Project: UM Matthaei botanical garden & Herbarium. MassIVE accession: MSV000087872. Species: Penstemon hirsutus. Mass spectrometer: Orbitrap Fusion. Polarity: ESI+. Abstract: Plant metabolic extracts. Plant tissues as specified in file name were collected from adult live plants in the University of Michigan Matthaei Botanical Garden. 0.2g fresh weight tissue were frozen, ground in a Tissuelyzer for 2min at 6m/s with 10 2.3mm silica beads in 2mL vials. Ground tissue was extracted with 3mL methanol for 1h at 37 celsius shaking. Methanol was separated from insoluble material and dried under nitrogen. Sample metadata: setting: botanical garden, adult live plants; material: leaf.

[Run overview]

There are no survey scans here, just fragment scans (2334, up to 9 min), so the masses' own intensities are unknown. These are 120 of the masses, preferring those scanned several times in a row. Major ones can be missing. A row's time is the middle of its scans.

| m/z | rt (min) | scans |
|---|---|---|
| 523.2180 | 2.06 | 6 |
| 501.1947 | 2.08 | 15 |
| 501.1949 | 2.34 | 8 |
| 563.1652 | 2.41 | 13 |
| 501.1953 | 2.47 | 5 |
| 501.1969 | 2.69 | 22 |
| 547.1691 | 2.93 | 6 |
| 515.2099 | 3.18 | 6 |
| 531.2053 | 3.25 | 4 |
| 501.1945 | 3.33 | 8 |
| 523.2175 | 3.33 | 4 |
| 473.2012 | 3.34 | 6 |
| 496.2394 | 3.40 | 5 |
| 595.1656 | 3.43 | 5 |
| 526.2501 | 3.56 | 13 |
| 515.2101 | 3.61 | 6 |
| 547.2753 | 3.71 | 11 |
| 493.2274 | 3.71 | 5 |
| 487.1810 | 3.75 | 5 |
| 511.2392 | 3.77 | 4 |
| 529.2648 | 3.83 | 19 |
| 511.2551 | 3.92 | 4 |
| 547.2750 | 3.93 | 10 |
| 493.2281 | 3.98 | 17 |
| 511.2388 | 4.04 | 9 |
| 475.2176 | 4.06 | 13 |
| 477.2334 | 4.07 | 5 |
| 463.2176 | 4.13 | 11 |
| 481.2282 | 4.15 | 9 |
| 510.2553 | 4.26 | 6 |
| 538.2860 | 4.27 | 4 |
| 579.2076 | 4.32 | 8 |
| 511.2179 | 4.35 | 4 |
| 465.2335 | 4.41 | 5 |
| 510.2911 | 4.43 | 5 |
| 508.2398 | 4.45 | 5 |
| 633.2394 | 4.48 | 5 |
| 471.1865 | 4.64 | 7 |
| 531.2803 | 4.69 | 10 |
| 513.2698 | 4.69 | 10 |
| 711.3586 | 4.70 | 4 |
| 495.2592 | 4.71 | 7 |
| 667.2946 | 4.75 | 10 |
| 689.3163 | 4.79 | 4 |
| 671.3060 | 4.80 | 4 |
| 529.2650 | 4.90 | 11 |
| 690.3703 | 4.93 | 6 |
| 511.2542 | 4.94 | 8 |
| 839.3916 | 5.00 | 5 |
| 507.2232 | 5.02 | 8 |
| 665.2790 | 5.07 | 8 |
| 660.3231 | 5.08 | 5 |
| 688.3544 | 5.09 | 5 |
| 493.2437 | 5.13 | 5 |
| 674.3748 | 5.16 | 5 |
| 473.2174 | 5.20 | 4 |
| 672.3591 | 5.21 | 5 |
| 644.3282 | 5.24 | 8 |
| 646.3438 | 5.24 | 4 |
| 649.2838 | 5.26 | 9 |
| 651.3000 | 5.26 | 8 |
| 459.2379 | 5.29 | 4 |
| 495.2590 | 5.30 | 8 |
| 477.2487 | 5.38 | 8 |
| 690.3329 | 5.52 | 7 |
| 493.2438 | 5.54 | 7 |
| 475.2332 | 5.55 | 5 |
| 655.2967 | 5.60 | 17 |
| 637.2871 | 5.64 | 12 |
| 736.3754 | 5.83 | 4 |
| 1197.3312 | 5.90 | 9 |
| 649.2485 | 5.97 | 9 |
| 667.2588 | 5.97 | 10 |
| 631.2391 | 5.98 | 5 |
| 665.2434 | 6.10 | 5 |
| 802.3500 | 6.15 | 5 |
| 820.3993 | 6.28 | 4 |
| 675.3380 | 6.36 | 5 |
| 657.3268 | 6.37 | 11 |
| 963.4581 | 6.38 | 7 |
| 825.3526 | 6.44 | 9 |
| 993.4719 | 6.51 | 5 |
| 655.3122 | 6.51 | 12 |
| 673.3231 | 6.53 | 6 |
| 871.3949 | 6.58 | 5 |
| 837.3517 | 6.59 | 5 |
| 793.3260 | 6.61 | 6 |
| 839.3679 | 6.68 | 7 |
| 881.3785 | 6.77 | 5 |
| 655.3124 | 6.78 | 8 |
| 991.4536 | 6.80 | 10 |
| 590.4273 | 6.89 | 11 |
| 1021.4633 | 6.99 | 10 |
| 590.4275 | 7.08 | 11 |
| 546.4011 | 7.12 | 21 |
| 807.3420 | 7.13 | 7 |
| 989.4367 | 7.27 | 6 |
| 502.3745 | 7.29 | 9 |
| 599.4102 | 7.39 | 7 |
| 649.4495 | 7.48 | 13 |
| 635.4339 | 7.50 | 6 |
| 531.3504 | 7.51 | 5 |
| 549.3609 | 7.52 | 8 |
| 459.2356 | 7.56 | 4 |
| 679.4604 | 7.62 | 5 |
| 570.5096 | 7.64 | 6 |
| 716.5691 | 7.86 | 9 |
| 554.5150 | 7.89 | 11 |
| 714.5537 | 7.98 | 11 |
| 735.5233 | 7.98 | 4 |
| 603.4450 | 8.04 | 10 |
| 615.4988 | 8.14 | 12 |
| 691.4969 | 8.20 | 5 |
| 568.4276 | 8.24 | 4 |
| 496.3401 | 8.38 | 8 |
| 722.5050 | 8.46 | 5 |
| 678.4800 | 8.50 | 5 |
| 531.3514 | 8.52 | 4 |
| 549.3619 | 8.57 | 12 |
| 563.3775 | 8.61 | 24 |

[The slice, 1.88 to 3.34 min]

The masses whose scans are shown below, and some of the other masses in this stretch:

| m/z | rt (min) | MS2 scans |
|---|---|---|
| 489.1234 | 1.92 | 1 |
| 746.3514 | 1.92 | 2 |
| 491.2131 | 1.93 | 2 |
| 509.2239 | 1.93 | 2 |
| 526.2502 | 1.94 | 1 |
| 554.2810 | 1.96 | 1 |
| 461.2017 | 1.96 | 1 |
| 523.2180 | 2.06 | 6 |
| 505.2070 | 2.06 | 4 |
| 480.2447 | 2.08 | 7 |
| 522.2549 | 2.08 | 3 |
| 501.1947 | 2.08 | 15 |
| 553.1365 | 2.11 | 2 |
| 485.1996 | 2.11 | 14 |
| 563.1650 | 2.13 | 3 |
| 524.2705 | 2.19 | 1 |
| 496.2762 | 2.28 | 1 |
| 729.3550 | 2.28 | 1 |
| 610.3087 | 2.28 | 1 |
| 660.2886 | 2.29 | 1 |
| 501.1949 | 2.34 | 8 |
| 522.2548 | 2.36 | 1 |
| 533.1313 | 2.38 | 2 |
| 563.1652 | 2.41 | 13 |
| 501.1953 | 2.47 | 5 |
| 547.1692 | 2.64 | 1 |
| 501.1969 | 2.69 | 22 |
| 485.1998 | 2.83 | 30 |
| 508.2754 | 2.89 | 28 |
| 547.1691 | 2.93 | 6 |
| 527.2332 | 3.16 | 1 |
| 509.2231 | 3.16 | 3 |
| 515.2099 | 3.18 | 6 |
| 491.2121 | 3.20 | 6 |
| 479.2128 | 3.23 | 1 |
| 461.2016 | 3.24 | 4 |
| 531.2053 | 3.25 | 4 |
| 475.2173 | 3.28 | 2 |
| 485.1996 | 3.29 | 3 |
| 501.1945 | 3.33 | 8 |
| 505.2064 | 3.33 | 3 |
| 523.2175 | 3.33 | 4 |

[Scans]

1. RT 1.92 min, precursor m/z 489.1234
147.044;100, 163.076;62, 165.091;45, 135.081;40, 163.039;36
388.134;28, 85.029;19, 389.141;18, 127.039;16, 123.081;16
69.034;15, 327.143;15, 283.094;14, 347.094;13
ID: Small ions: 127.039 C6H7O3+, 123.081 C8H11O+, 85.029 C4H5O2+, 69.034 C4H5O+. Formula candidates: C18H26NaO14+, score 0.16.

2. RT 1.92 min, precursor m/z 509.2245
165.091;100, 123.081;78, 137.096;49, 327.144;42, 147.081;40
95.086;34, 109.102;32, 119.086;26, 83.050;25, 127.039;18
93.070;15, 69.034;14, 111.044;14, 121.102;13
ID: Ion C22H37O13+, likely [M+H]+ of C22H36O13; structure open. Confidence 0.86.

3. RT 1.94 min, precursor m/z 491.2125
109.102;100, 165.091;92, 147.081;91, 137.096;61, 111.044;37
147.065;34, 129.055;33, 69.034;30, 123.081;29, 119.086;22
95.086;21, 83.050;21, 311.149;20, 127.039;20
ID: Ion formula C22H35O12+; adduct and structure open. Confidence 0.97.

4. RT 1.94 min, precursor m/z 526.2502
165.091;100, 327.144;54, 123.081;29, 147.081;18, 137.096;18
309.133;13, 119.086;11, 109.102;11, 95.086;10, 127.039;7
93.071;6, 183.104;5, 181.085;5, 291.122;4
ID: Elutes with scan 2, and the two masses fit one molecule, C22H36O13, as [M+H]+ there and [M+NH4]+ here. So this ion is probably C22H40NO13+.

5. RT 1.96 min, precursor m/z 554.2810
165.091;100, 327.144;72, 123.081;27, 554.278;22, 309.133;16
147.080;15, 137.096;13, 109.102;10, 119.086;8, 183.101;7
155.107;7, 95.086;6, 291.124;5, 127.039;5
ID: Small ions: 137.096 C9H13O+, 123.081 C8H11O+, 119.086 C9H11+, 109.102 C8H13+, 95.086 C7H11+.

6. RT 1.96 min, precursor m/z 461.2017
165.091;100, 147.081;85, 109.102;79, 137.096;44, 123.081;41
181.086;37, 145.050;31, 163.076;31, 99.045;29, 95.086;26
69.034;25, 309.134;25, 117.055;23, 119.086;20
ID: Ion formula C21H33O11+; adduct and structure open. Confidence 1.00.

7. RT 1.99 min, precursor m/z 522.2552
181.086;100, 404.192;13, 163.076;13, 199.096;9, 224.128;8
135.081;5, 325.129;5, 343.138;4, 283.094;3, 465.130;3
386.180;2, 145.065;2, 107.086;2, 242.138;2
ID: Ion formula C23H40NO12+; adduct and structure open. Confidence 0.95. Likely class: Prenol lipids.

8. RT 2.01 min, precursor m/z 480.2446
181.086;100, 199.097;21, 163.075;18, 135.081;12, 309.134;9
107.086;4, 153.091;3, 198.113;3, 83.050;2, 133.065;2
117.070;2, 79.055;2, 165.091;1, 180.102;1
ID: Tentatively Patrinoside, CC(C)CC(=O)OC1OC=C(COC2OC(CO)C(O)C(O)C2O)C2CC(O)C(CO)C12 or a related isomer (C21H34O11, [M+NH4]+). Confidence 0.51. Likely class: Prenol lipids.
Candidates for C21H34O11 [M+NH4]+, with the chance of each: 0.29 Patrinoside, CC(C)CC(=O)OC1OC=C(COC2OC(CO)C(O)C(O)C2O)C2CC(O)C(CO)C12 | 0.09 Valerosidate, CC(C)CC(=O)OC1OC=C(COC2OC(CO)C(O)C(O)C2O)C2CC(O)C(C)(O)C12 | 0.62 something else

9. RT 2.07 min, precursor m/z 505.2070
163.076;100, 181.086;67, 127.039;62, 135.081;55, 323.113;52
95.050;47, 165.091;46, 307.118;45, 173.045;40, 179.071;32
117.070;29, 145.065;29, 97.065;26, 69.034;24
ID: Ion formula probably C26H33O10+. Confidence 0.83.

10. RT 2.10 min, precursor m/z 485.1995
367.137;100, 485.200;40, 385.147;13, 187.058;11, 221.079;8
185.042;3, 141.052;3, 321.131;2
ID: Ion C21H34NaO11+, likely [M+Na]+ of C21H34O11; structure open. Confidence 0.99. Likely class: Prenol lipids.

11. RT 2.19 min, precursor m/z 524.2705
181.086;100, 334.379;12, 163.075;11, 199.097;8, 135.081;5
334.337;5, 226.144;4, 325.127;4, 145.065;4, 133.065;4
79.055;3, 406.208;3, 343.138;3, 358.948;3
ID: Ion C23H42NO12+, likely [M+NH4]+ of C23H38O12; structure open. Confidence 0.94. Likely class: Prenol lipids.

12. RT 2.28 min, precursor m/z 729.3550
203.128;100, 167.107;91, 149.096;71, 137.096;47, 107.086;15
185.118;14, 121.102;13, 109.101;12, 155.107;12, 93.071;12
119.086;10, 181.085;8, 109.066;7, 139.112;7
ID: Small ions: 155.107 C9H15O2+, 137.096 C9H13O+, 109.101 C8H13+, 107.086 C8H11+, 93.071 C7H9+. Formula candidates: C32H57O18+, score 0.89. Top candidate: [M+H]+ of C32H56O18.

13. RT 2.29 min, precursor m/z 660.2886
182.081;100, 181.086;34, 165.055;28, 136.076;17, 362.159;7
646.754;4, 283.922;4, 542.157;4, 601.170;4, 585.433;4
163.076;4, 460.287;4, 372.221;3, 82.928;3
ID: Small ions: 136.076 C8H10NO+. Commonly read as 136.076 (tyrosine immonium), though other structures fit. Formula candidates: C34H43N3NaO9+, score 0.15.

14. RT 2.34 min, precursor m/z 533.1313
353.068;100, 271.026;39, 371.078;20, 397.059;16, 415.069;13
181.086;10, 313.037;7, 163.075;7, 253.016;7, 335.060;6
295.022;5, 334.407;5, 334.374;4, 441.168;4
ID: Neutral losses: C6H10O5 to 371.078, C6H12O6 to 353.068. Formula candidates: C29H22N2NaO7+, score 0.10.

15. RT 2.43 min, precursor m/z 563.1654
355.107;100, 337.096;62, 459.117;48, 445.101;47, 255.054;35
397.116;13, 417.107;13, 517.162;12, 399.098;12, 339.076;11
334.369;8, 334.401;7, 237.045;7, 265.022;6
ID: Neutral losses: CH2O2 to 517.162, C6H10O4 to 417.107. Formula candidates: C29H27N2O10+, score 0.35.

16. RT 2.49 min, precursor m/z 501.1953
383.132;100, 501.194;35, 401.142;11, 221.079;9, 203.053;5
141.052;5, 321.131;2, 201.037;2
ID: Tentatively Kanokoside B, CC(C)CC(=O)OC1OC=C(COC2OC(CO)C(O)C(O)C2O)C2CC(O)C(O)(CO)C12 or a related isomer (C21H34O12, [M+Na]+). Confidence 0.66.

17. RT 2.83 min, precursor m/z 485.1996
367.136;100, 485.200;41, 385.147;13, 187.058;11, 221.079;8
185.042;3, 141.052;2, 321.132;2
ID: Ion C21H34NaO11+, likely [M+Na]+ of C21H34O11; structure open. Confidence 0.99. Likely class: Prenol lipids.

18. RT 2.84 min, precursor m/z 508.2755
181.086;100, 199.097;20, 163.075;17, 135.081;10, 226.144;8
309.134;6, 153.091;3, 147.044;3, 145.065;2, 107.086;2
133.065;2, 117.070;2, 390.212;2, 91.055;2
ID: Formula candidates: C23H42NO11+, score 0.82. Top candidate: [M+NH4]+ of C23H38O11.

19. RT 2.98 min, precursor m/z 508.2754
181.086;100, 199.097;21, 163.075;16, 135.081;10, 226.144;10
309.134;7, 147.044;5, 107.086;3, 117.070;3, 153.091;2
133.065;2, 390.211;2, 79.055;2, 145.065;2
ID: Level 4: C23H38O11 | [M+NH4]+.

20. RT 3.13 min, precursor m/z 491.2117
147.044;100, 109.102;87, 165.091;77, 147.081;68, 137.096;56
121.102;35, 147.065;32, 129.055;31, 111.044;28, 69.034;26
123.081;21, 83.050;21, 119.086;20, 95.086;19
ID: Ion formula C22H35O12+; adduct and structure open. Confidence 0.97.

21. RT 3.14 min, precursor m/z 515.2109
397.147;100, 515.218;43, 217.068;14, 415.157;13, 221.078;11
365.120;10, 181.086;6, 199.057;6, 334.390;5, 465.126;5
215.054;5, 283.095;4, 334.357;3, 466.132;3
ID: Ion C22H36NaO12+, likely [M+Na]+ of C22H36O12; structure open. Confidence 0.98. Likely class: Prenol lipids.

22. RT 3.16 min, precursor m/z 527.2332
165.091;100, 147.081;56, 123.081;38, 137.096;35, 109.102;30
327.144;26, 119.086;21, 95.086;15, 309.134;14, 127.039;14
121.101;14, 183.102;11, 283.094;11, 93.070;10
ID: Ion formula C22H39O14+; adduct and structure open. This ion alone may not settle the call. Confidence 0.91.

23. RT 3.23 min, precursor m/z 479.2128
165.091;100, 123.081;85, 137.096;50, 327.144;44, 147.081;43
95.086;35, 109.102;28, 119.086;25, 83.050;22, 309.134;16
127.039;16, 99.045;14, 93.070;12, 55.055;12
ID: Ion formula probably C21H35O12+. Confidence 0.59.

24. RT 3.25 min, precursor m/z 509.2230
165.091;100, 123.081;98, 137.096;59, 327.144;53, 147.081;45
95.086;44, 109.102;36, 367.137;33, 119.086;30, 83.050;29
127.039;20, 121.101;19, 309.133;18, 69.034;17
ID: Ion C22H37O13+, likely [M+H]+ of C22H36O13; structure open. Confidence 0.86.

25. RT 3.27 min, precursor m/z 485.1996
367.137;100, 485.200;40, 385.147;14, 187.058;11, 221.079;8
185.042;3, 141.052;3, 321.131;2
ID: Ion C21H34NaO11+, likely [M+Na]+ of C21H34O11; structure open. Confidence 0.99. Likely class: Prenol lipids.

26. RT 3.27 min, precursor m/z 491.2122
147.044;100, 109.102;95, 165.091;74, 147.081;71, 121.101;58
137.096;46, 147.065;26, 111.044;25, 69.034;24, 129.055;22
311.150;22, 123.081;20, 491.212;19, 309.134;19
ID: Ion formula C22H35O12+; adduct and structure open. Confidence 0.97.

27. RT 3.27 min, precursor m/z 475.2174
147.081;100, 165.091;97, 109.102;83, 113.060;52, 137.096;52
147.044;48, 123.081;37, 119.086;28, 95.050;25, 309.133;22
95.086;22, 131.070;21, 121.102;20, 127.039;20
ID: Ion formula probably C22H35O11+. Confidence 0.75.

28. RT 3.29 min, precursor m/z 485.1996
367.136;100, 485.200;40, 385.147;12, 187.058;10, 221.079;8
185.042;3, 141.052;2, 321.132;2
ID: Ion C21H34NaO11+, likely [M+Na]+ of C21H34O11; structure open. Confidence 0.99. Likely class: Prenol lipids.

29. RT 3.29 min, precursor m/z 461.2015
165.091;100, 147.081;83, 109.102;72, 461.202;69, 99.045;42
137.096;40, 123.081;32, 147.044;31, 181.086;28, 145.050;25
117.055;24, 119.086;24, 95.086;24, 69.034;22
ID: Ion formula C21H33O11+; adduct and structure open. Confidence 1.00.

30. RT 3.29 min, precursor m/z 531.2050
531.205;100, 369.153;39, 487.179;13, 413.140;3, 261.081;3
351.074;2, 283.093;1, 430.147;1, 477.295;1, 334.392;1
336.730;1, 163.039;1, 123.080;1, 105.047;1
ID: Ion C22H36NaO13+, likely [M+Na]+ of C22H36O13; structure open. Confidence 0.95.

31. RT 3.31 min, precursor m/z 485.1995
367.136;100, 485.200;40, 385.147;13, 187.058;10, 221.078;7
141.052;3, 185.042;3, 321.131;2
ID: Ion C21H34NaO11+, likely [M+Na]+ of C21H34O11; structure open. Confidence 0.99. Likely class: Prenol lipids.

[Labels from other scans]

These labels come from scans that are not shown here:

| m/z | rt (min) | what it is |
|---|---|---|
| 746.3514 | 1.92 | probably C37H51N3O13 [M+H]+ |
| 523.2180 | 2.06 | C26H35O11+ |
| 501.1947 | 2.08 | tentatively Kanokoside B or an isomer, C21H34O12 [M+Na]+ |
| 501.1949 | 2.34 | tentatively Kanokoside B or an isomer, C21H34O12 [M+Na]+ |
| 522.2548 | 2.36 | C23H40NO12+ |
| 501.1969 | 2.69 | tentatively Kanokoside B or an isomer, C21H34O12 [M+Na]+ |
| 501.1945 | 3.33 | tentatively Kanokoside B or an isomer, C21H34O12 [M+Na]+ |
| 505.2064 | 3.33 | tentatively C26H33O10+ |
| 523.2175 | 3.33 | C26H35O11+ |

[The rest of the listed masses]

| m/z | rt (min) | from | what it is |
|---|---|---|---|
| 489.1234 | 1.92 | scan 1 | no label |
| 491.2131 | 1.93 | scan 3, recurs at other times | C22H35O12+ (perhaps background, or a peak's tail) |
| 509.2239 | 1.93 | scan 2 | probably C22H36O13 [M+H]+ |
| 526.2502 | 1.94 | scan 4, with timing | probably [M+NH4]+ of the molecule that gives 509.2239 (C22H36O13) |
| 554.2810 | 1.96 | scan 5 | no label |
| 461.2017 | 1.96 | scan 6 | C21H33O11+ |
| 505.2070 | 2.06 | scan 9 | tentatively C26H33O10+ |
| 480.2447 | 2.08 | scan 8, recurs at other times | tentatively Patrinoside or an isomer, C21H34O11 [M+NH4]+ (perhaps background, or a peak's tail) |
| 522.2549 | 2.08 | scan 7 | C23H40NO12+ |
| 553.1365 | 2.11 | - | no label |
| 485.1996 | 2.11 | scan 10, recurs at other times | probably C21H34O11 [M+Na]+ (perhaps background, or a peak's tail) |
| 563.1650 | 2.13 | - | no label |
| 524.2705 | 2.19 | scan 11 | probably C23H38O12 [M+NH4]+ |
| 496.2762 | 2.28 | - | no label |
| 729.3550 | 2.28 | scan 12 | no label |
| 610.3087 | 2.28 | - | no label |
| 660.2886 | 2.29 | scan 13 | no label |
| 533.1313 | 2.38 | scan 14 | no label |
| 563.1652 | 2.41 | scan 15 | no label |
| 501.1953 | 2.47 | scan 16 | tentatively Kanokoside B or an isomer, C21H34O12 [M+Na]+ |
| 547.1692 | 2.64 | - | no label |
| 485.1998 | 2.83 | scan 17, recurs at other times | probably C21H34O11 [M+Na]+ (perhaps background, or a peak's tail) |
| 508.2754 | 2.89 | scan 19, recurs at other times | probably C23H38O11 [M+NH4]+ (perhaps background, or a peak's tail) |
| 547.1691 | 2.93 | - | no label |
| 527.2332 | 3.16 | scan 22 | probably C22H39O14+ |
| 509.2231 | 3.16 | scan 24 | probably C22H36O13 [M+H]+ |
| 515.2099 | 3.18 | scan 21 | probably C22H36O12 [M+Na]+ |
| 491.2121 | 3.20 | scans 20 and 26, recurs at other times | C22H35O12+ (perhaps background, or a peak's tail) |
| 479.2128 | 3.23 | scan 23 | tentatively C21H35O12+ |
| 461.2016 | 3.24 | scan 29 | C21H33O11+ |
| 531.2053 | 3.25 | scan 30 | probably C22H36O13 [M+Na]+ |
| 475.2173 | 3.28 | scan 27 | tentatively C22H35O11+ |
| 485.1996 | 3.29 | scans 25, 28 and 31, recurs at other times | probably C21H34O11 [M+Na]+ (perhaps background, or a peak's tail) |

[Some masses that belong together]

- At 1.93 min, 2 masses probably come from one molecule, C22H36O13: 509.2239 [M+H]+ and 526.2502 [M+NH4]+.